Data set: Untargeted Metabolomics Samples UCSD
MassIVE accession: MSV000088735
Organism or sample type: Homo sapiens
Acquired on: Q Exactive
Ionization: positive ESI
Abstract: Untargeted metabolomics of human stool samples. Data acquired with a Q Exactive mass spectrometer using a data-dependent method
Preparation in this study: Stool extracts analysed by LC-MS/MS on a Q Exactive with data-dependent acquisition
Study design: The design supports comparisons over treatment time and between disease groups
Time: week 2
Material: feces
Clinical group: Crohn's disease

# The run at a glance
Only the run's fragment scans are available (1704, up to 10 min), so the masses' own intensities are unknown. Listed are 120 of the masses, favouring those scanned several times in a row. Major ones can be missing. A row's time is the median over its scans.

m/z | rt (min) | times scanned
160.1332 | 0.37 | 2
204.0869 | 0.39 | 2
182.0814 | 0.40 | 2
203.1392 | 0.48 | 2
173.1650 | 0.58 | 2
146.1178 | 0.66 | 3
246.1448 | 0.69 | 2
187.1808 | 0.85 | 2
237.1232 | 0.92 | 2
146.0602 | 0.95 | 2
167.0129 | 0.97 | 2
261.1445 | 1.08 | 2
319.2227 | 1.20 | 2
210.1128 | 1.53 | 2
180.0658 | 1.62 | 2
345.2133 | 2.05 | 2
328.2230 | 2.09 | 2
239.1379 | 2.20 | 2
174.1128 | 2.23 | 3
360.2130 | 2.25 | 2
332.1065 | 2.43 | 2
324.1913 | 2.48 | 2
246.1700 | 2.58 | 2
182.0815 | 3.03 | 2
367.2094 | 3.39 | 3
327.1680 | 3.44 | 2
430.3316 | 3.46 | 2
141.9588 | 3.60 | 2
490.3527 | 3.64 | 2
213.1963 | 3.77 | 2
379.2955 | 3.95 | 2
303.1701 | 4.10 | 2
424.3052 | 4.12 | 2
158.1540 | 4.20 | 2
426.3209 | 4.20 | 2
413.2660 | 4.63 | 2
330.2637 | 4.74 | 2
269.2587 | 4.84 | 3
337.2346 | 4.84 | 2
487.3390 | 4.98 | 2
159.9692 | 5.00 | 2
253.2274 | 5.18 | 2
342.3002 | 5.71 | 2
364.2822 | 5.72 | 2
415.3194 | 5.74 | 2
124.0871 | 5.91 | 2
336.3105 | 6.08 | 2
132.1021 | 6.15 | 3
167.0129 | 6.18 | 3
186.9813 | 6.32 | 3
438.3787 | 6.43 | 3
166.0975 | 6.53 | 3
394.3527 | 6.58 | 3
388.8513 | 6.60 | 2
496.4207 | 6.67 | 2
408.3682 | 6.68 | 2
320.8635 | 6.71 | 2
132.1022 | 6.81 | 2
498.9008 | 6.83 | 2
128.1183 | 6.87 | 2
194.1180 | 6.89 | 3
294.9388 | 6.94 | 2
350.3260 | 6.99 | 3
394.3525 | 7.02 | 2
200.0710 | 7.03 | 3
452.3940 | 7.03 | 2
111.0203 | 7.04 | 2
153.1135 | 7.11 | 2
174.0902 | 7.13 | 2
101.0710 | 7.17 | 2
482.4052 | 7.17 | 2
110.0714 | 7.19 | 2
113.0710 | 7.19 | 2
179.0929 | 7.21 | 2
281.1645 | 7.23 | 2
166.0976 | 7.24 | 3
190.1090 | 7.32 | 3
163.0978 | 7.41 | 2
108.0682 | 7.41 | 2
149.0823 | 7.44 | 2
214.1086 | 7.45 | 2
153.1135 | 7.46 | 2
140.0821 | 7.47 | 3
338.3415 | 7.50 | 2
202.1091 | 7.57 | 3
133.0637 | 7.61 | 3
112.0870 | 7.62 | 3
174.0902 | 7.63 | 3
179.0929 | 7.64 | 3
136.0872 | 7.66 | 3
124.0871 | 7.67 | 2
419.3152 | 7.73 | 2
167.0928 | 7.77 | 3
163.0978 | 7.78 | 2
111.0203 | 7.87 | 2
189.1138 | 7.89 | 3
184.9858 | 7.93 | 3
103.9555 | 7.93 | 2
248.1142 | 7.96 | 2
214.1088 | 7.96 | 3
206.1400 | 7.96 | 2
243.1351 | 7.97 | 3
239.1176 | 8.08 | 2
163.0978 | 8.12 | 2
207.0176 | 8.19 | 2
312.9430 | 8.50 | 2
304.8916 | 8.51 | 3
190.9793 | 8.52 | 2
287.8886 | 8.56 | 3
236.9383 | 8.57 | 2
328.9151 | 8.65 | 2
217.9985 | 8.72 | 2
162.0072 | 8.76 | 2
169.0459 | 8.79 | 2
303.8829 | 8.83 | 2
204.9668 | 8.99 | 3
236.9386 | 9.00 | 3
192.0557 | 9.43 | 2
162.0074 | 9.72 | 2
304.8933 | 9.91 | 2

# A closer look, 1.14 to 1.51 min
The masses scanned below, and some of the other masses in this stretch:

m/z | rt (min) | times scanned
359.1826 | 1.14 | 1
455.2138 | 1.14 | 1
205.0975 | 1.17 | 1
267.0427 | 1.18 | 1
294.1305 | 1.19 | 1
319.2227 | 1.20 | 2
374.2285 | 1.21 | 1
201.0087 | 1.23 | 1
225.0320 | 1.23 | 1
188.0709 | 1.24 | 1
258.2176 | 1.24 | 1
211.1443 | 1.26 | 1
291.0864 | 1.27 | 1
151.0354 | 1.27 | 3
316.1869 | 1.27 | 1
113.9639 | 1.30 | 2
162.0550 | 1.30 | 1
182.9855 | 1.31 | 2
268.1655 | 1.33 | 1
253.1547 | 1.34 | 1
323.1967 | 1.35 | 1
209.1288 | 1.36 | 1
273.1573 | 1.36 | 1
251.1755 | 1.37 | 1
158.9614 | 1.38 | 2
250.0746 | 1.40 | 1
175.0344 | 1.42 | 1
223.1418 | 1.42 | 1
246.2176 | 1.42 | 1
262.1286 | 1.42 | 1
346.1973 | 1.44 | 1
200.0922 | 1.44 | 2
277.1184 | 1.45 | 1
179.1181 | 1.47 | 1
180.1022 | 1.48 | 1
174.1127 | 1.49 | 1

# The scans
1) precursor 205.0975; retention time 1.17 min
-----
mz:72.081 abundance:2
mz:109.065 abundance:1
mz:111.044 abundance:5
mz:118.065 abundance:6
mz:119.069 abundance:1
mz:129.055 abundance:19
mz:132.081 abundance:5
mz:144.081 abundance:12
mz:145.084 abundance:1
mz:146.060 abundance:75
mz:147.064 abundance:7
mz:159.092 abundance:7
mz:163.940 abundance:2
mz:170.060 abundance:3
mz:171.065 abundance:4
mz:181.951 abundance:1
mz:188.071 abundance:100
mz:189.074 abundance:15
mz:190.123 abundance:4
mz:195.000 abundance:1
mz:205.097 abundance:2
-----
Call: Level 2: Tryptophan | C11H12N2O2 | [M+H]+ | NC(Cc1c[nH]c2ccccc12)C(=O)O Alternative with the same formula: O=C(O)CNCc1c[nH]c2ccccc12.
Peak formulas, by exact mass: 118.065 = C8H8N+ loss of C3H5NO2; 132.081 = C9H10N+ loss of C2H3NO2; 144.081 = C10H10N+ loss of CH3NO2; 146.060 = C9H8NO+ loss of C2H5NO; 159.092 = C10H11N2+ loss of CH2O2; 170.060 = C11H8NO+ loss of H2O + NH3; 188.071 = C11H10NO2+ loss of NH3; 205.097 = C11H13N2O2+ precursor

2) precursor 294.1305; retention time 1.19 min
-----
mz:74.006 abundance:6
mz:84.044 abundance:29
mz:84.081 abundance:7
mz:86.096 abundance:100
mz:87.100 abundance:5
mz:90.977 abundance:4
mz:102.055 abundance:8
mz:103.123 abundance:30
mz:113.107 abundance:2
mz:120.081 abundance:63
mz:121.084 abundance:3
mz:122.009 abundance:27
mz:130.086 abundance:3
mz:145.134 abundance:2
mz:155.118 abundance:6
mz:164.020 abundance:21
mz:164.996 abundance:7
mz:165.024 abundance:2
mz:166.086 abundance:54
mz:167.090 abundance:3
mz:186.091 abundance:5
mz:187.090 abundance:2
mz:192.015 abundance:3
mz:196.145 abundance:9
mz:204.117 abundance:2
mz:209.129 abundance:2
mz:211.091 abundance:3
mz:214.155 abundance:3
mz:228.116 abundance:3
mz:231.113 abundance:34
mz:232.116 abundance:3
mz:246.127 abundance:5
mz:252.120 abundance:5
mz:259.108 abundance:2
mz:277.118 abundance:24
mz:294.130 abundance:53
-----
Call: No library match. Ranked ion formulas (unconfirmed): C11H24N3O2S2+ 0.17. Small ions: 155.118 C8H15N2O+, 120.081 C8H10N+, 103.123 C5H15N2+, 102.055 C4H8NO2+, 86.096 C5H12N+, 84.081 C5H10N+, 84.044 C4H6NO+.

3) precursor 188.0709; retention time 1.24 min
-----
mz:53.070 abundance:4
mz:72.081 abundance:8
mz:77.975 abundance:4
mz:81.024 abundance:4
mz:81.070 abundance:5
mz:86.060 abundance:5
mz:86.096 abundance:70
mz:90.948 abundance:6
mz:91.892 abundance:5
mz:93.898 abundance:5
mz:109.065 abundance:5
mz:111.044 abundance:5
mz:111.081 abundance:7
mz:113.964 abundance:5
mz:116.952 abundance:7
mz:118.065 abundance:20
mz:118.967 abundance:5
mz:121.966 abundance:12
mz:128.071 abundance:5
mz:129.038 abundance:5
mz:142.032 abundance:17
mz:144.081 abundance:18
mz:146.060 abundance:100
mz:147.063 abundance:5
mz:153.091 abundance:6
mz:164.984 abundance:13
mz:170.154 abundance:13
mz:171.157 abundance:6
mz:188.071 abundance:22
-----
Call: Comes out with scan 1, and the two masses fit one molecule, C11H12N2O2, as [M+H]+ there and [M+H-NH3]+ here. The ion is then C11H10NO2+.
Peak formulas, by exact mass: 111.044 = C6H7O2+ loss of C5H3N; 118.065 = C8H8N+ loss of C3H2O2; 144.081 = C10H10N+ loss of CO2; 146.060 = C9H8NO+ loss of C2H2O; 188.071 = C11H10NO2+ precursor

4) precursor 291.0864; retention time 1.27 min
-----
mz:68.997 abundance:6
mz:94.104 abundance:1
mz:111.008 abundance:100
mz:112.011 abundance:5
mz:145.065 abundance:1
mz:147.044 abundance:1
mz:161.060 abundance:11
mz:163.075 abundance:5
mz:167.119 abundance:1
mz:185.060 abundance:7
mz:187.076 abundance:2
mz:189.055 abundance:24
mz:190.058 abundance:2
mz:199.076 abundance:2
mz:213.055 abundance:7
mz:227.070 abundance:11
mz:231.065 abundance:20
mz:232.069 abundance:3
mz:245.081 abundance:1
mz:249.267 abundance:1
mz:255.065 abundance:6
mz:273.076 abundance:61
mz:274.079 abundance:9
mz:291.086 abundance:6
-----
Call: Likely formula C15H14O6 ([M+H]+, ion C15H15O6+). (p = 0.92).
Peak formulas, by exact mass: 68.997 = C3HO2+; 111.008 = C5H3O3+ loss of C10H12O3; 161.060 = C10H9O2+ loss of C5H6O4; 163.075 = C10H11O2+ loss of C5H4O4; 185.060 = C12H9O2+ loss of C3H6O4; 189.055 = C11H9O3+ loss of C4H6O3; 213.055 = C13H9O3+ loss of C2H6O3; 227.070 = C14H11O3+ loss of CH2O2 + H2O; 231.065 = C13H11O4+ loss of C2H4O2; 255.065 = C15H11O4+ loss of 2 H2O; 273.076 = C15H13O5+ loss of H2O; 291.086 = C15H15O6+ precursor

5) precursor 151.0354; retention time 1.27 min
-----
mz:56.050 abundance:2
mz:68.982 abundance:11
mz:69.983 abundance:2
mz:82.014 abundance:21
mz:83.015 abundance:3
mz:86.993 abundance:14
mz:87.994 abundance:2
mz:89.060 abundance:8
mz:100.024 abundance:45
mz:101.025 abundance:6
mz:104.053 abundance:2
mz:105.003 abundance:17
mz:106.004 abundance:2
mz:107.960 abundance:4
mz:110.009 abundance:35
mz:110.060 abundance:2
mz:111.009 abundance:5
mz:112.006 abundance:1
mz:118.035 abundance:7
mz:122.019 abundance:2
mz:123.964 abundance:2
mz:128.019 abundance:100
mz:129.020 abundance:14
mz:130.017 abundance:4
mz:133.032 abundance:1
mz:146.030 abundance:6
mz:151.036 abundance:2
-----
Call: Probably not a sample metabolite as such: magnesium adduct ion, MgC5H7N2O2+. (p = 0.79)

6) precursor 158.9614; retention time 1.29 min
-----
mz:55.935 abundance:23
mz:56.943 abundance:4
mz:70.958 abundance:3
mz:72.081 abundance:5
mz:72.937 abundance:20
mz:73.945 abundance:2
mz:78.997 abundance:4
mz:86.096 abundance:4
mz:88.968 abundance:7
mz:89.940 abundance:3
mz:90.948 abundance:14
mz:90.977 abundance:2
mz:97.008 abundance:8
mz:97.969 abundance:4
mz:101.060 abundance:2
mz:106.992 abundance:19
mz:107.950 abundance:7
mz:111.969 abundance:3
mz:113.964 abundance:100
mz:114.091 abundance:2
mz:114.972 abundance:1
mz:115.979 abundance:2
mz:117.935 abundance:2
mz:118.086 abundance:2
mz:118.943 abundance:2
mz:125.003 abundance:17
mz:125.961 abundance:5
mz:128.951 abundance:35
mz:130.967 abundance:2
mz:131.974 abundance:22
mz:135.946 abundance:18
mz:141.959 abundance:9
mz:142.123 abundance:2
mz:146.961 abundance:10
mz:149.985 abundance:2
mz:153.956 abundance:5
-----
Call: Likely salt cluster ion. (p = 0.80)

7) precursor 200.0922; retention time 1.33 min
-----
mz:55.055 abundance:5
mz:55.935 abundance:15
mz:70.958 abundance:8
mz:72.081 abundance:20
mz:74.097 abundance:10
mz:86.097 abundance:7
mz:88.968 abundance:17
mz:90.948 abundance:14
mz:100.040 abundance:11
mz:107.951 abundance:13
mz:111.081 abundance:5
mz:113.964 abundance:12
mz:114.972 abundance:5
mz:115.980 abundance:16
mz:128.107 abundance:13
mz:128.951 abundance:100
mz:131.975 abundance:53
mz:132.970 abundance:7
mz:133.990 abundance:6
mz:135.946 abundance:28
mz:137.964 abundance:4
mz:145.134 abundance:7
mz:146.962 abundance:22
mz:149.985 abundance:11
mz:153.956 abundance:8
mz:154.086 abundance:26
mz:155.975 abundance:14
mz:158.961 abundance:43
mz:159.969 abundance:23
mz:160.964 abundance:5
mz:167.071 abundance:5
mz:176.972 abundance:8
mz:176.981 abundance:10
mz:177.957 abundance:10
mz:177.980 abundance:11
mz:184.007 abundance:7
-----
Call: Best ion formula, uncertain: C9H14NO4+. A better scan would help confirm this. Much of the strong signal is not assigned to this ion.

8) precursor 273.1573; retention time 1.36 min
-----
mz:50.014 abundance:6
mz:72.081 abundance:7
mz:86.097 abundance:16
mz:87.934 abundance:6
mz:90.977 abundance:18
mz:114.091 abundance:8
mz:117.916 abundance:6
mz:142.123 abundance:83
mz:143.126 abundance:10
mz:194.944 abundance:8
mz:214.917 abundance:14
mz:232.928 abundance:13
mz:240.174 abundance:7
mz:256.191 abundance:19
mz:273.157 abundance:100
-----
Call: Likely formula C14H22N2O2 ([M+Na]+, ion C14H22N2NaO2+). This ion alone may not settle the call. (p = 0.89).
Peak formulas, by exact mass: 72.081 = C4H10N+; 86.097 = C5H12N+ loss of C9H10NNaO2; 114.091 = C6H12NO+ loss of C8H10NNaO; 142.123 = C8H16NO+ loss of C6H6NNaO; 273.157 = C14H22N2NaO2+ precursor

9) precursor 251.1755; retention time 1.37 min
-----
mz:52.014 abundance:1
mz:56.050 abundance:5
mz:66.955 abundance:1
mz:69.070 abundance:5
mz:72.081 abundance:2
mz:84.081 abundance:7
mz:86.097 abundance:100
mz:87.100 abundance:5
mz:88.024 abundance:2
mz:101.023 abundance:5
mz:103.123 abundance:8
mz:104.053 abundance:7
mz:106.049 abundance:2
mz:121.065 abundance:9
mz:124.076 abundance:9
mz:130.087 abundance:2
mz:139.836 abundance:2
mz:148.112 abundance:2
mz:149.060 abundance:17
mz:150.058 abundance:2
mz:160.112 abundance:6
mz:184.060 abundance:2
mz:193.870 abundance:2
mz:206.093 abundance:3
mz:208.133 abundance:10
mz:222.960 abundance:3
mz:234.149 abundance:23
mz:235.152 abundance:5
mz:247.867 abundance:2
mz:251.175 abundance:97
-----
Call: Appears at about the same time as scan 8, and the two masses fit one molecule, C14H22N2O2, as [M+Na]+ there and [M+H]+ here. That would make the ion C14H23N2O2+.
Peak formulas, by exact mass: 56.050 = C3H6N+ loss of C11H17NO2; 69.070 = C5H9+ loss of C9H14N2O2; 84.081 = C5H10N+ loss of C9H13NO2; 86.097 = C5H12N+ loss of C9H11NO2; 103.123 = C5H15N2+ loss of C9H8O2; 121.065 = C8H9O+ loss of C6H14N2O; 124.076 = C7H10NO+ loss of C7H13NO; 149.060 = C9H9O2+ loss of C5H14N2; 160.112 = C11H14N+ loss of C3H9NO2; 208.133 = C12H18NO2+ loss of C2H5N; 234.149 = C14H20NO2+ loss of NH3; 251.175 = C14H23N2O2+ precursor
Candidates for C14H22N2O2 [M+H]+, with the chance of each: 0.14 NCCCCCNC(=O)CCc1ccccc1O (in silico); 0.07 NCCCCCNC(=O)CCc1ccc(O)cc1 (in silico); 0.79 something else

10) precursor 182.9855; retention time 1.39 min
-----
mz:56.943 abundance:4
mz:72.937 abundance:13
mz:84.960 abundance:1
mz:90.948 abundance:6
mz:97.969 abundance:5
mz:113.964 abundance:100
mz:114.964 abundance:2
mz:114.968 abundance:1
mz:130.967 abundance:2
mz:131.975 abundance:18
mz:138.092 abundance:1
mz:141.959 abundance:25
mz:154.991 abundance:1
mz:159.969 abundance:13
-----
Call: Likely inorganic or metal-containing ion. (p = 0.80)

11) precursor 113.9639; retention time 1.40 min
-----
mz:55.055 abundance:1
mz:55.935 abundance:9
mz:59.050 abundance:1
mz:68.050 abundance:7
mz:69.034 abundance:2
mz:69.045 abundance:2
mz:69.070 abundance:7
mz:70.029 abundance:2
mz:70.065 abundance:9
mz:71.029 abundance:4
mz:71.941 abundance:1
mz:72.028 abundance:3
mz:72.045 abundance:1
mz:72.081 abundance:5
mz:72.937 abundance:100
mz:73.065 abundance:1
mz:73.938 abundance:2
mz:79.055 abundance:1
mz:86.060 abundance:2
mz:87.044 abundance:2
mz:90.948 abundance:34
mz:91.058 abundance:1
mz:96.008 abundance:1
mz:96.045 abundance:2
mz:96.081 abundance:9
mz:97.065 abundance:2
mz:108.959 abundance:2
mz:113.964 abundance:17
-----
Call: Probably not a sample metabolite as such: iron adduct ion, FeC2H4NO+. (p = 0.97)

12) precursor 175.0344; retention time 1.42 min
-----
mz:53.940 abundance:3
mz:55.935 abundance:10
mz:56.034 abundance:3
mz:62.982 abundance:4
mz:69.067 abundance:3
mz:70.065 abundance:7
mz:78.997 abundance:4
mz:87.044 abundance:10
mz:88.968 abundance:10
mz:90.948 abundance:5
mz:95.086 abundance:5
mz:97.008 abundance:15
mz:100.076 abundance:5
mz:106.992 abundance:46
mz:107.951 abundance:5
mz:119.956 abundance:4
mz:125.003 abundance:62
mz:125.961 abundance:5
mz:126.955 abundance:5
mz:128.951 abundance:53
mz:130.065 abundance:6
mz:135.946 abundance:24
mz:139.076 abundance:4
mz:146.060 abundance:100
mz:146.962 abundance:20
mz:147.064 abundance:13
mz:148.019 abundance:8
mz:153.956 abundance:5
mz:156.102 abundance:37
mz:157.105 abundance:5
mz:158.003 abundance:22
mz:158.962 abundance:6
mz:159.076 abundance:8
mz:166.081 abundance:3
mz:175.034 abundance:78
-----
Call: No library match. No confident formula.

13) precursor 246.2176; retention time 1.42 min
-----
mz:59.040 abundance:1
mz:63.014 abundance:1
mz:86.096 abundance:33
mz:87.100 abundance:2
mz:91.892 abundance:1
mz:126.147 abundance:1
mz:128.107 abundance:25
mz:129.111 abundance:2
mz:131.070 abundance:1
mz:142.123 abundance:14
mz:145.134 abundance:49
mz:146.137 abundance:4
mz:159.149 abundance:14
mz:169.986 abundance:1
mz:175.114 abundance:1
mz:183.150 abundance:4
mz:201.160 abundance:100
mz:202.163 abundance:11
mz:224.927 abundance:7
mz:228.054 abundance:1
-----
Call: Ion formula C12H28N3O2+; adduct and structure open. (p = 1.00). Likely class: Carboxylic acids and derivatives.
Peak formulas, by exact mass: 86.096 = C5H12N+ loss of C7H16N2O2; 128.107 = C7H14NO+ loss of C5H14N2O; 142.123 = C8H16NO+ loss of C4H12N2O; 145.134 = C7H17N2O+ loss of C5H11NO; 159.149 = C8H19N2O+ loss of C4H9NO; 183.150 = C10H19N2O+; 201.160 = C10H21N2O2+ loss of C2H7N

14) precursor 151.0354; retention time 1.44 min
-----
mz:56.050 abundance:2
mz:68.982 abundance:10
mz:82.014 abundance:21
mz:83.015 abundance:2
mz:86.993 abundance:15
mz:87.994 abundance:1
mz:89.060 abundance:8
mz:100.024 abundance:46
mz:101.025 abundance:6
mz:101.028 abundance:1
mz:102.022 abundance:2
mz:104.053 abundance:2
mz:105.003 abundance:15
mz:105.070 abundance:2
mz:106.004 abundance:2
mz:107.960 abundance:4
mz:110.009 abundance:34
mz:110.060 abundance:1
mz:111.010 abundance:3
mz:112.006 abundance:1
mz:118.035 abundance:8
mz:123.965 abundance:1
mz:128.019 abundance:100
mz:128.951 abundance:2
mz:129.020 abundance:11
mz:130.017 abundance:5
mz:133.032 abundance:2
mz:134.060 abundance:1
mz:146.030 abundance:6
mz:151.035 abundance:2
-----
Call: Probably not a sample metabolite as such: magnesium adduct ion, MgC5H7N2O2+. (p = 0.79)

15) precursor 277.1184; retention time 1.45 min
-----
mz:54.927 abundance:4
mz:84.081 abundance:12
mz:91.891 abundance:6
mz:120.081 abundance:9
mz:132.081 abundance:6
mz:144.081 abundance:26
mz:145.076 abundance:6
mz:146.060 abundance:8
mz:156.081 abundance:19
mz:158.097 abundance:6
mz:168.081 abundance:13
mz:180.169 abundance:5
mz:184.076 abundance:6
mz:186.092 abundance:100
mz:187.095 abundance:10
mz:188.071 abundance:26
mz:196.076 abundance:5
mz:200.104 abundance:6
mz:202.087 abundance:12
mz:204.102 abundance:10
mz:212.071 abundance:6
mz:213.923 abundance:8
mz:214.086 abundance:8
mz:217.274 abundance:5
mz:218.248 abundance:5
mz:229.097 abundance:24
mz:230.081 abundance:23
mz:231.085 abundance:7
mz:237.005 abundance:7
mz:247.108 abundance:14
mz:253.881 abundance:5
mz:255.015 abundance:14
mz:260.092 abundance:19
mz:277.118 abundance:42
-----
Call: Ion formula C14H17N2O4+; adduct and structure open. (p = 0.99).
Peak formulas, by exact mass: 84.081 = C5H10N+ loss of C9H7NO4; 120.081 = C8H10N+ loss of C6H7NO4; 132.081 = C9H10N+ loss of C5H7NO4; 144.081 = C10H10N+ loss of C4H7NO4; 145.076 = C9H9N2+ loss of C5H8O4; 146.060 = C9H8NO+ loss of C5H9NO3; 156.081 = C11H10N+ loss of C3H7NO4; 158.097 = C11H12N+ loss of C3H5NO4; 168.081 = C12H10N+ loss of C2H7NO4; 184.076 = C12H10NO+ loss of C2H7NO3; 186.092 = C12H12NO+ loss of C2H5NO3; 188.071 = C11H10NO2+ loss of C3H7NO2; 196.076 = C13H10NO+; 202.087 = C12H12NO2+ loss of C2H5NO2; 204.102 = C12H14NO2+ loss of C2H3NO2; 212.071 = C13H10NO2+; 214.086 = C13H12NO2+ loss of CH5NO2; 229.097 = C13H13N2O2+ loss of CH4O2; 230.081 = C13H12NO3+ loss of CH5NO; 247.108 = C13H15N2O3+ loss of CH2O; 260.092 = C14H14NO4+ loss of NH3; 277.118 = C14H17N2O4+ precursor

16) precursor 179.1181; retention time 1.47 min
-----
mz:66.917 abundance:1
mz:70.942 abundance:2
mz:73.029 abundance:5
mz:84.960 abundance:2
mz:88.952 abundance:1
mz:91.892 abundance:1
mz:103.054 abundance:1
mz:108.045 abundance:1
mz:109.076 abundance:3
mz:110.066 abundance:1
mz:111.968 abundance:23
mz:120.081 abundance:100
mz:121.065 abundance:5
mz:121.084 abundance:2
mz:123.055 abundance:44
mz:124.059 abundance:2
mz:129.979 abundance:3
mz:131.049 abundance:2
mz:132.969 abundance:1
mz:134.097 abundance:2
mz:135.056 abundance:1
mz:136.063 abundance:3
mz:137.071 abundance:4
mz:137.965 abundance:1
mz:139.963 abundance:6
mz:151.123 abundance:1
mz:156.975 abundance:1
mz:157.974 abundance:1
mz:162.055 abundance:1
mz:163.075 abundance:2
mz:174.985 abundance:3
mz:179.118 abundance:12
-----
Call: Ion formula C10H15N2O+; adduct and structure open. (p = 0.98).
Peak formulas, by exact mass: 120.081 = C8H10N+ loss of C2H5NO; 121.065 = C8H9O+ loss of C2H6N2; 123.055 = C6H7N2O+ loss of C4H8; 179.118 = C10H15N2O+ precursor

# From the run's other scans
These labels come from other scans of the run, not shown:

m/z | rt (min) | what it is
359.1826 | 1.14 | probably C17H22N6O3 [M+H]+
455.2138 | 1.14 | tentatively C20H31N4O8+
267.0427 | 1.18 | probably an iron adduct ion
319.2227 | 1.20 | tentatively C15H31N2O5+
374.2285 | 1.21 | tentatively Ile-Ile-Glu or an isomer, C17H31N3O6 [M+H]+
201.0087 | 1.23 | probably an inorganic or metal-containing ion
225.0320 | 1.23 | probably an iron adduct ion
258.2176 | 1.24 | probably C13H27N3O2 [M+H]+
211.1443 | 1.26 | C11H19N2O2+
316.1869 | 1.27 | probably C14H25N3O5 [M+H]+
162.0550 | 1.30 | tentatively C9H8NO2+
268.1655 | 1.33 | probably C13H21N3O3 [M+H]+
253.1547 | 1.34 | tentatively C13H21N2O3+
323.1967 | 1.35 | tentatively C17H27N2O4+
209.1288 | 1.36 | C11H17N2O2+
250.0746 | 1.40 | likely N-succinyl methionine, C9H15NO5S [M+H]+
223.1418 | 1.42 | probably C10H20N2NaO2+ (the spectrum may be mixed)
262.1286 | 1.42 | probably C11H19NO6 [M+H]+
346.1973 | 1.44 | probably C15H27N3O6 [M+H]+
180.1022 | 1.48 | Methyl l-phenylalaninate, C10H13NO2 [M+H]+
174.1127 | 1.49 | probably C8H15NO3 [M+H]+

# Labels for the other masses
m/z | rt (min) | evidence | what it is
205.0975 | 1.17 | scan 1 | putatively Tryptophan or an isomer, C11H12N2O2 [M+H]+
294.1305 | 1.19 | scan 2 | unlabelled
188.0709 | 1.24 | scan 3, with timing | probably [M+H-NH3]+ of the molecule that gives 205.0975 (putatively Tryptophan or an isomer)
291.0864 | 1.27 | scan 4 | probably C15H14O6 [M+H]+
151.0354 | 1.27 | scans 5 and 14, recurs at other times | probably a magnesium adduct ion (perhaps background, or a peak's tail)
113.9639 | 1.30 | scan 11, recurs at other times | probably an iron adduct ion (perhaps background, or a peak's tail)
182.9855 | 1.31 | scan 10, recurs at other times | probably an inorganic or metal-containing ion (perhaps background, or a peak's tail)
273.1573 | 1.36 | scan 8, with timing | probably [M+Na]+ of the molecule that gives 251.1755 (C14H22N2O2)
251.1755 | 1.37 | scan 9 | probably C14H22N2O2 [M+H]+
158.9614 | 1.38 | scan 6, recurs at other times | probably a salt cluster ion (perhaps background, or a peak's tail)
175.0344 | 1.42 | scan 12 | unlabelled
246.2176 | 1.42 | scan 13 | C12H28N3O2+
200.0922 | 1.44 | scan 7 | tentatively C9H14NO4+ (the spectrum may be mixed)
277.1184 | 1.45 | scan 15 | C14H17N2O4+
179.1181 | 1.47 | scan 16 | C10H15N2O+

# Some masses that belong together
- At 1.17 min, 2 masses probably come from one molecule, putatively Tryptophan or an isomer (C11H12N2O2): 205.0975 [M+H]+ and 188.0709 [M+H-NH3]+.
- At 1.37 min, 2 masses probably come from one molecule, C14H22N2O2: 251.1755 [M+H]+ and 273.1573 [M+Na]+.